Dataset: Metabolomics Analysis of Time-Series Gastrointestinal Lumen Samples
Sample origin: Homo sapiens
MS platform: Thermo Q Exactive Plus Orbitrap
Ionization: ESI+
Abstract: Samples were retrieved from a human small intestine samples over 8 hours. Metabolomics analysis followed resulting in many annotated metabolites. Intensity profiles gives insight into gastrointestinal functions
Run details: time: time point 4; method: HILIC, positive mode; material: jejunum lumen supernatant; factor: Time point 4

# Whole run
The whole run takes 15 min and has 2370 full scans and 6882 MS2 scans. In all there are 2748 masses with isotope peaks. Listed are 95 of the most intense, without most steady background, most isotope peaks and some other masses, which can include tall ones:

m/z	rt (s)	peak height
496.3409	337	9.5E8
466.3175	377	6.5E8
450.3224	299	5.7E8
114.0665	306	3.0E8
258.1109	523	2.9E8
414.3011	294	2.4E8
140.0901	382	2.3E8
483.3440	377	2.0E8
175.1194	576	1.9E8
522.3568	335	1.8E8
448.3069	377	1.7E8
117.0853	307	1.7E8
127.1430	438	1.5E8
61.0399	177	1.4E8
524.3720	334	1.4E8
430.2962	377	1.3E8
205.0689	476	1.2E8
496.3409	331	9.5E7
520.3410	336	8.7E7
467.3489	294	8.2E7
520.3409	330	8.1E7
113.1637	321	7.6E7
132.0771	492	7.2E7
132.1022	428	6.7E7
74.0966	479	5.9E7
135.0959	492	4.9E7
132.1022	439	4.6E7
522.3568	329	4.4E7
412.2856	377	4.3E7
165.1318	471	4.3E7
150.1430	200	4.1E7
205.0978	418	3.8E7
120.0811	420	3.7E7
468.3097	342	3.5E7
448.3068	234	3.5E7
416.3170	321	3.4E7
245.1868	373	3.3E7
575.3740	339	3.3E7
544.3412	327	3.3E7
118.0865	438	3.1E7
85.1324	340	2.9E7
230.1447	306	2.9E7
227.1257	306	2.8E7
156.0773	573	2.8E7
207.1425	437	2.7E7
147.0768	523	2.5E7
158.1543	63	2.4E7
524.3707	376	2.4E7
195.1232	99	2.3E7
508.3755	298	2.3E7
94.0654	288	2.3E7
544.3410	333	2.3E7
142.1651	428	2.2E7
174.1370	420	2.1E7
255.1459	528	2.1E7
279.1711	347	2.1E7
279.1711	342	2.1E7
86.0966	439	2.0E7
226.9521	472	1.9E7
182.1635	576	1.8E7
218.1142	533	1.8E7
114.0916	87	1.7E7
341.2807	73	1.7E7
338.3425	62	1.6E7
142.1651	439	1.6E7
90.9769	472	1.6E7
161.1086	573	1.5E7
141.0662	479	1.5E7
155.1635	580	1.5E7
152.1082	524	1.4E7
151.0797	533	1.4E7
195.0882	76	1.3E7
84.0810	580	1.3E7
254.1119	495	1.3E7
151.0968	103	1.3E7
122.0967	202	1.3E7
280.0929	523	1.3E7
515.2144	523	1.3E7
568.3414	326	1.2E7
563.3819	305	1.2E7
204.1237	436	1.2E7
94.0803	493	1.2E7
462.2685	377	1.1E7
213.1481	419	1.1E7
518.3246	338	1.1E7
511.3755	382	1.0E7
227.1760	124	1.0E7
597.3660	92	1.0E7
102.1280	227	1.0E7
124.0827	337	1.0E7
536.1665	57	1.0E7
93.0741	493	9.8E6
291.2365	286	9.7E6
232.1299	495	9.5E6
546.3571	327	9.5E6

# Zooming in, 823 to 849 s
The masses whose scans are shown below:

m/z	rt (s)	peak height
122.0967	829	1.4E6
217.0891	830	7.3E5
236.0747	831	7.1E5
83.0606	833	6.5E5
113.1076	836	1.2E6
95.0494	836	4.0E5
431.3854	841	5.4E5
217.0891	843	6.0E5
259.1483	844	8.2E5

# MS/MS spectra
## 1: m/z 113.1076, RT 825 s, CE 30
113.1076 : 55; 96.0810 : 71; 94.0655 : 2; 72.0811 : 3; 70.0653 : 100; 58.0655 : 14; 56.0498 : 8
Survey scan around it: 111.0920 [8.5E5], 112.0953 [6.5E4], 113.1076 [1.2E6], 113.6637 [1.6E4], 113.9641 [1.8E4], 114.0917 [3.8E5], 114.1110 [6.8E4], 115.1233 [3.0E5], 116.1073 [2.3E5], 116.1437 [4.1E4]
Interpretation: Fragment formulas: 96.0810 C6H10N+, 70.0653 C4H8N+. Ion formula C6H13N2+; adduct and structure open.

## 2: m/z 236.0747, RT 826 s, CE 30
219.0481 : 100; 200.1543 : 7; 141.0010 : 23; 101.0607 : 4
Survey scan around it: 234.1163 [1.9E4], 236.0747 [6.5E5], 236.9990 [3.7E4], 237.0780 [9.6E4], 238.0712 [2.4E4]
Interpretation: Fragments: 219.0481 C12H11O2S+, 141.0010 C6H5O2S+, 101.0607 C5H9O2+. Ion formula C12H14NO2S+; adduct and structure open.

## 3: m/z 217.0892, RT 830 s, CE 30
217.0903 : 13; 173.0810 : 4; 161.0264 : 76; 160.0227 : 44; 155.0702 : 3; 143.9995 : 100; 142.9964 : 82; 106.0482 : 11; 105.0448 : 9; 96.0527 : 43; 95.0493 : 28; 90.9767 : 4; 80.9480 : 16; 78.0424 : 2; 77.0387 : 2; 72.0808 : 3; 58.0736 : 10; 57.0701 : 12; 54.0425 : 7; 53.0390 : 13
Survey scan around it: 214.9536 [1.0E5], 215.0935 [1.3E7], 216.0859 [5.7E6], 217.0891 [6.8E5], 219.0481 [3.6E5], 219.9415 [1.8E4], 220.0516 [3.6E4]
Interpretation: Precursor loses C4H8 to 161.0264. Fragments with one fitting formula: 95.0493 C6H7O+, 57.0701 C4H9+, 53.0390 C4H5+.

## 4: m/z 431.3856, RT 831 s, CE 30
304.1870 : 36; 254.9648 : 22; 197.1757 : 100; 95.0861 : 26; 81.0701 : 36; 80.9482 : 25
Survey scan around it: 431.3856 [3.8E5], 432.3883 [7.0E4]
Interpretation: Ion formula probably C24H51N2O4+. A better scan would help confirm this.

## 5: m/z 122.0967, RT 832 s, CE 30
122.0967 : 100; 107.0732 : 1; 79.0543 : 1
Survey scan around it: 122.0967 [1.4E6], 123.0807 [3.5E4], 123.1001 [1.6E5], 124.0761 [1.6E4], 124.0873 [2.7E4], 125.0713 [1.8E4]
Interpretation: Likely formula C8H11N ([M+H]+, ion C8H12N+). A better scan would help confirm this.
Chance of each structure for C8H11N [M+H]+:
  0.37 2,4,6-Trimethylpyridine, Cc1cc(C)nc(C)c1
  0.06 2,6-Xylidine, Cc1cccc(C)c1N
  0.57 none of these

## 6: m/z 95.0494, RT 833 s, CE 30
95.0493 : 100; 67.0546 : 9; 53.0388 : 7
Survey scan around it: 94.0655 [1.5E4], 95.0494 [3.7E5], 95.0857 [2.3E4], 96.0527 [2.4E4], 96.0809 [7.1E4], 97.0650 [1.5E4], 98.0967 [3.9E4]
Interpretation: Precursor loses CO to 67.0546, C2H2O to 53.0388. Fragments: 67.0546 C5H7+, 53.0388 C4H5+. Likely formula C6H6O ([M+H]+, ion C6H7O+).
Chance of each structure for C6H6O [M+H]+:
  0.41 Phenol, Oc1ccccc1
  0.04 bicyclo[2.2.0]hex-5-en-2-one, O=C1CC2C=CC12
  0.55 none of these

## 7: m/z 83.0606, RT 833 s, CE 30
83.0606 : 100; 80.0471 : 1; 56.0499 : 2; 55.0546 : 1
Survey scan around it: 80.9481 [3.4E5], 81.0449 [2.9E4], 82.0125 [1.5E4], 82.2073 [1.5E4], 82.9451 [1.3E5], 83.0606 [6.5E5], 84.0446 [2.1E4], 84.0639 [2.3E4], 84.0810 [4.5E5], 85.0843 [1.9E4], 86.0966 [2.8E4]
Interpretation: Precursor loses HCN to 56.0499. Likely formula C4H6N2 ([M+H]+, ion C4H7N2+).
Chance of each structure for C4H6N2 [M+H]+:
  0.33 Fomepizole, Cc1cn[nH]c1
  0.07 1-Methylimidazole, Cn1ccnc1
  0.06 2-Methylimidazole, Cc1ncc[nH]1
  0.54 none of these

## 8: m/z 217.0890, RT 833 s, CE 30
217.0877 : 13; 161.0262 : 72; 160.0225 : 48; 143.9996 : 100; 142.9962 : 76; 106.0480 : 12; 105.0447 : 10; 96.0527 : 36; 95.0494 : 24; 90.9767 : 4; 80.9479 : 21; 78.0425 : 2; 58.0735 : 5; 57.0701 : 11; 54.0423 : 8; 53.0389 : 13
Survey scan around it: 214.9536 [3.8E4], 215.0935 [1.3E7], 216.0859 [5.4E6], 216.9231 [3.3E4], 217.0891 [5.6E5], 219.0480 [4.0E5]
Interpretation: Precursor loses C4H8 to 161.0262. Fragments with one fitting formula: 95.0494 C6H7O+, 57.0701 C4H9+, 53.0389 C4H5+.

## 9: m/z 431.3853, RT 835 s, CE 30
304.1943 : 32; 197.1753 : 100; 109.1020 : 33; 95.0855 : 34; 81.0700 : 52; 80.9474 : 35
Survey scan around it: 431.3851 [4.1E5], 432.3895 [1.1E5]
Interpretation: Ion formula probably C24H51N2O4+. A better scan would help confirm this. Some main peaks are unassigned, so the spectrum may be mixed.

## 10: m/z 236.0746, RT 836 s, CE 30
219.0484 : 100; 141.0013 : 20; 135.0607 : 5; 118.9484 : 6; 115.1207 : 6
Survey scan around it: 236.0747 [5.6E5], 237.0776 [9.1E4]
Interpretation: Precursor loses NH3 to 219.0484. Peaks explained: 219.0484 C12H11O2S+, 141.0013 C6H5O2S+. Ion formula probably C12H14NO2S+.

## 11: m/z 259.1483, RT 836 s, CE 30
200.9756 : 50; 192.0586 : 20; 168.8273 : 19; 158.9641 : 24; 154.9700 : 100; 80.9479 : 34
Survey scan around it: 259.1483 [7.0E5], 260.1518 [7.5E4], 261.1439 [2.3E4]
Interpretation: Likely inorganic or metal-containing ion.

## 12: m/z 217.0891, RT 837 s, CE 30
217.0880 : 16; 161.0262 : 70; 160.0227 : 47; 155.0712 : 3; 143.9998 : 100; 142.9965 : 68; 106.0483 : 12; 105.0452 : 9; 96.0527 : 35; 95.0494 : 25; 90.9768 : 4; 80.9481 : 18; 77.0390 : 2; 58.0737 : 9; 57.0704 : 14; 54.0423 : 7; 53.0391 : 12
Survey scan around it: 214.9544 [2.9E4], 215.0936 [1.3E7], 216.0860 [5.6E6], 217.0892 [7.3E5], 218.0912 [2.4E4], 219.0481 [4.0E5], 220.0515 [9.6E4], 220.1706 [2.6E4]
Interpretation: Precursor loses C4H8 to 161.0262. Fragments with one fitting formula: 95.0494 C6H7O+, 57.0704 C4H9+, 53.0391 C4H5+.

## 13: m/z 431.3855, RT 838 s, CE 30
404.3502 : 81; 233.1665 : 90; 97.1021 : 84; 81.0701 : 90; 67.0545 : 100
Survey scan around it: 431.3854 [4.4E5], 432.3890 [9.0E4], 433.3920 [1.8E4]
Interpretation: Ion formula probably C24H51N2O4+. A better scan would help confirm this.

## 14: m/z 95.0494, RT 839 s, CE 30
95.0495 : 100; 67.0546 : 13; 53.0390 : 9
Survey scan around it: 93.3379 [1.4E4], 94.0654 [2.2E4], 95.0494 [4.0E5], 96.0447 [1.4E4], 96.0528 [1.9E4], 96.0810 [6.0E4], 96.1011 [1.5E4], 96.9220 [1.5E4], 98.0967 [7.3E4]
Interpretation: Precursor loses CO to 67.0546, C2H2O to 53.0390. Fragments: 67.0546 C5H7+, 53.0390 C4H5+. Likely formula C6H6O ([M+H]+, ion C6H7O+).
Chance of each structure for C6H6O [M+H]+:
  0.41 Phenol, Oc1ccccc1
  0.04 bicyclo[2.2.0]hex-5-en-2-one, O=C1CC2C=CC12
  0.55 none of these

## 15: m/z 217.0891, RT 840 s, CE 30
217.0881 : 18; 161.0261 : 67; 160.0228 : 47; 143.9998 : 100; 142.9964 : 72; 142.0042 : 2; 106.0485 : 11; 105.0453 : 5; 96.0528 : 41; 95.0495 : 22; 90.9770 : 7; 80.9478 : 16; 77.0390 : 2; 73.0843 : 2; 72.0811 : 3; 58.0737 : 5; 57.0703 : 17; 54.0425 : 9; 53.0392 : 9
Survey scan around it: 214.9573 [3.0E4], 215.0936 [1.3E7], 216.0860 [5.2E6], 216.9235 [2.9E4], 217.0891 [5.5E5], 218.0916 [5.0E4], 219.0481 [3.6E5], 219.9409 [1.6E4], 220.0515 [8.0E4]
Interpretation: Likely magnesium adduct ion: MgC4H16N3O4Na+.

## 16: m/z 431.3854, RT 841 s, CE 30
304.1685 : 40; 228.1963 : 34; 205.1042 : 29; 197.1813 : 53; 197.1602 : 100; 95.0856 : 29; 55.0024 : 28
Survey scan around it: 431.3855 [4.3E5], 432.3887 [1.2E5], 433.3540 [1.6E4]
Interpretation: Ion formula probably C24H51N2O4+. A better scan would help confirm this. Some main peaks are unassigned, so the spectrum may be mixed.

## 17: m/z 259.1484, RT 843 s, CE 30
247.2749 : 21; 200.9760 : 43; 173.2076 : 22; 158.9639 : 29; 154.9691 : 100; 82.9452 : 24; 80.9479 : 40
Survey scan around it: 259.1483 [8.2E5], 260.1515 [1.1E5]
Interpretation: Likely inorganic or metal-containing ion.

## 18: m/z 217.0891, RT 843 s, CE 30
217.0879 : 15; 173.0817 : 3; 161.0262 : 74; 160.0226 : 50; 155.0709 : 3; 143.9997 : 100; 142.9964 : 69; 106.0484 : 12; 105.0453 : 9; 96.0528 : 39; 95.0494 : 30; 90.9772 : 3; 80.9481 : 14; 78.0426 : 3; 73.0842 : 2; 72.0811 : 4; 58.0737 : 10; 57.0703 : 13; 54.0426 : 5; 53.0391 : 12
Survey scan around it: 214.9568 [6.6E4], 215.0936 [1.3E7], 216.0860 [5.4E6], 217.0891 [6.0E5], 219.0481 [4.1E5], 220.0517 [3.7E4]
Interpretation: Precursor loses C4H8 to 161.0262. Fragments with one fitting formula: 95.0494 C6H7O+, 57.0703 C4H9+, 53.0391 C4H5+.

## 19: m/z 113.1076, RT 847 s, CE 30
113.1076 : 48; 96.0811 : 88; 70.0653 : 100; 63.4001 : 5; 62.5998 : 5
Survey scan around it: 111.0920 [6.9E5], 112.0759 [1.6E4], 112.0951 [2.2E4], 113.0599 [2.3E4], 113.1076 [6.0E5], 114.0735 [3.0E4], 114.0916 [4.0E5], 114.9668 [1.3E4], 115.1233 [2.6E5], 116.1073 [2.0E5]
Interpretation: Precursor loses NH3 to 96.0811. Ion formula C6H13N2+; adduct and structure open.
Chance of each structure for C6H12N2 [M+H]+:
  0.09 2,4,5-trimethyl-2,3-dihydro-1H-imidazole, CC1=C(C)NC(C)N1
  0.09 5,6-dimethyl-1,2,3,6-tetrahydropyrazine, CC1=NCCNC1C
  0.07 1,2,3,6,7,8-hexahydro-1,4-diazocine, C1=NCCNCCC1
  0.03 1-[(2R)-pyrrolidin-2-yl]ethanimine, CC(=N)C1CCCN1
  0.72 none of these

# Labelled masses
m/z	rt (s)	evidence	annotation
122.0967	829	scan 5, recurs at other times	probably C8H11N [M+H]+ (perhaps background, or a peak's tail)
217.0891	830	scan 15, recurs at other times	probably a magnesium adduct ion (perhaps background, or a peak's tail)
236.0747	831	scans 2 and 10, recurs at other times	C12H14NO2S+ (perhaps background, or a peak's tail)
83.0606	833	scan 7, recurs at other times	probably C4H6N2 [M+H]+ (perhaps background, or a peak's tail)
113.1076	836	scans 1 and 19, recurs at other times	C6H13N2+ (perhaps background, or a peak's tail)
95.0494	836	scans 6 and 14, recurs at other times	probably C6H6O [M+H]+ (perhaps background, or a peak's tail)
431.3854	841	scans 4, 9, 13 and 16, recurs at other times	tentatively C24H51N2O4+ (perhaps background, or a peak's tail)
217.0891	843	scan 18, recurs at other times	unknown (perhaps background, or a peak's tail)
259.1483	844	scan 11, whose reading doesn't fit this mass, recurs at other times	unknown (perhaps background, or a peak's tail)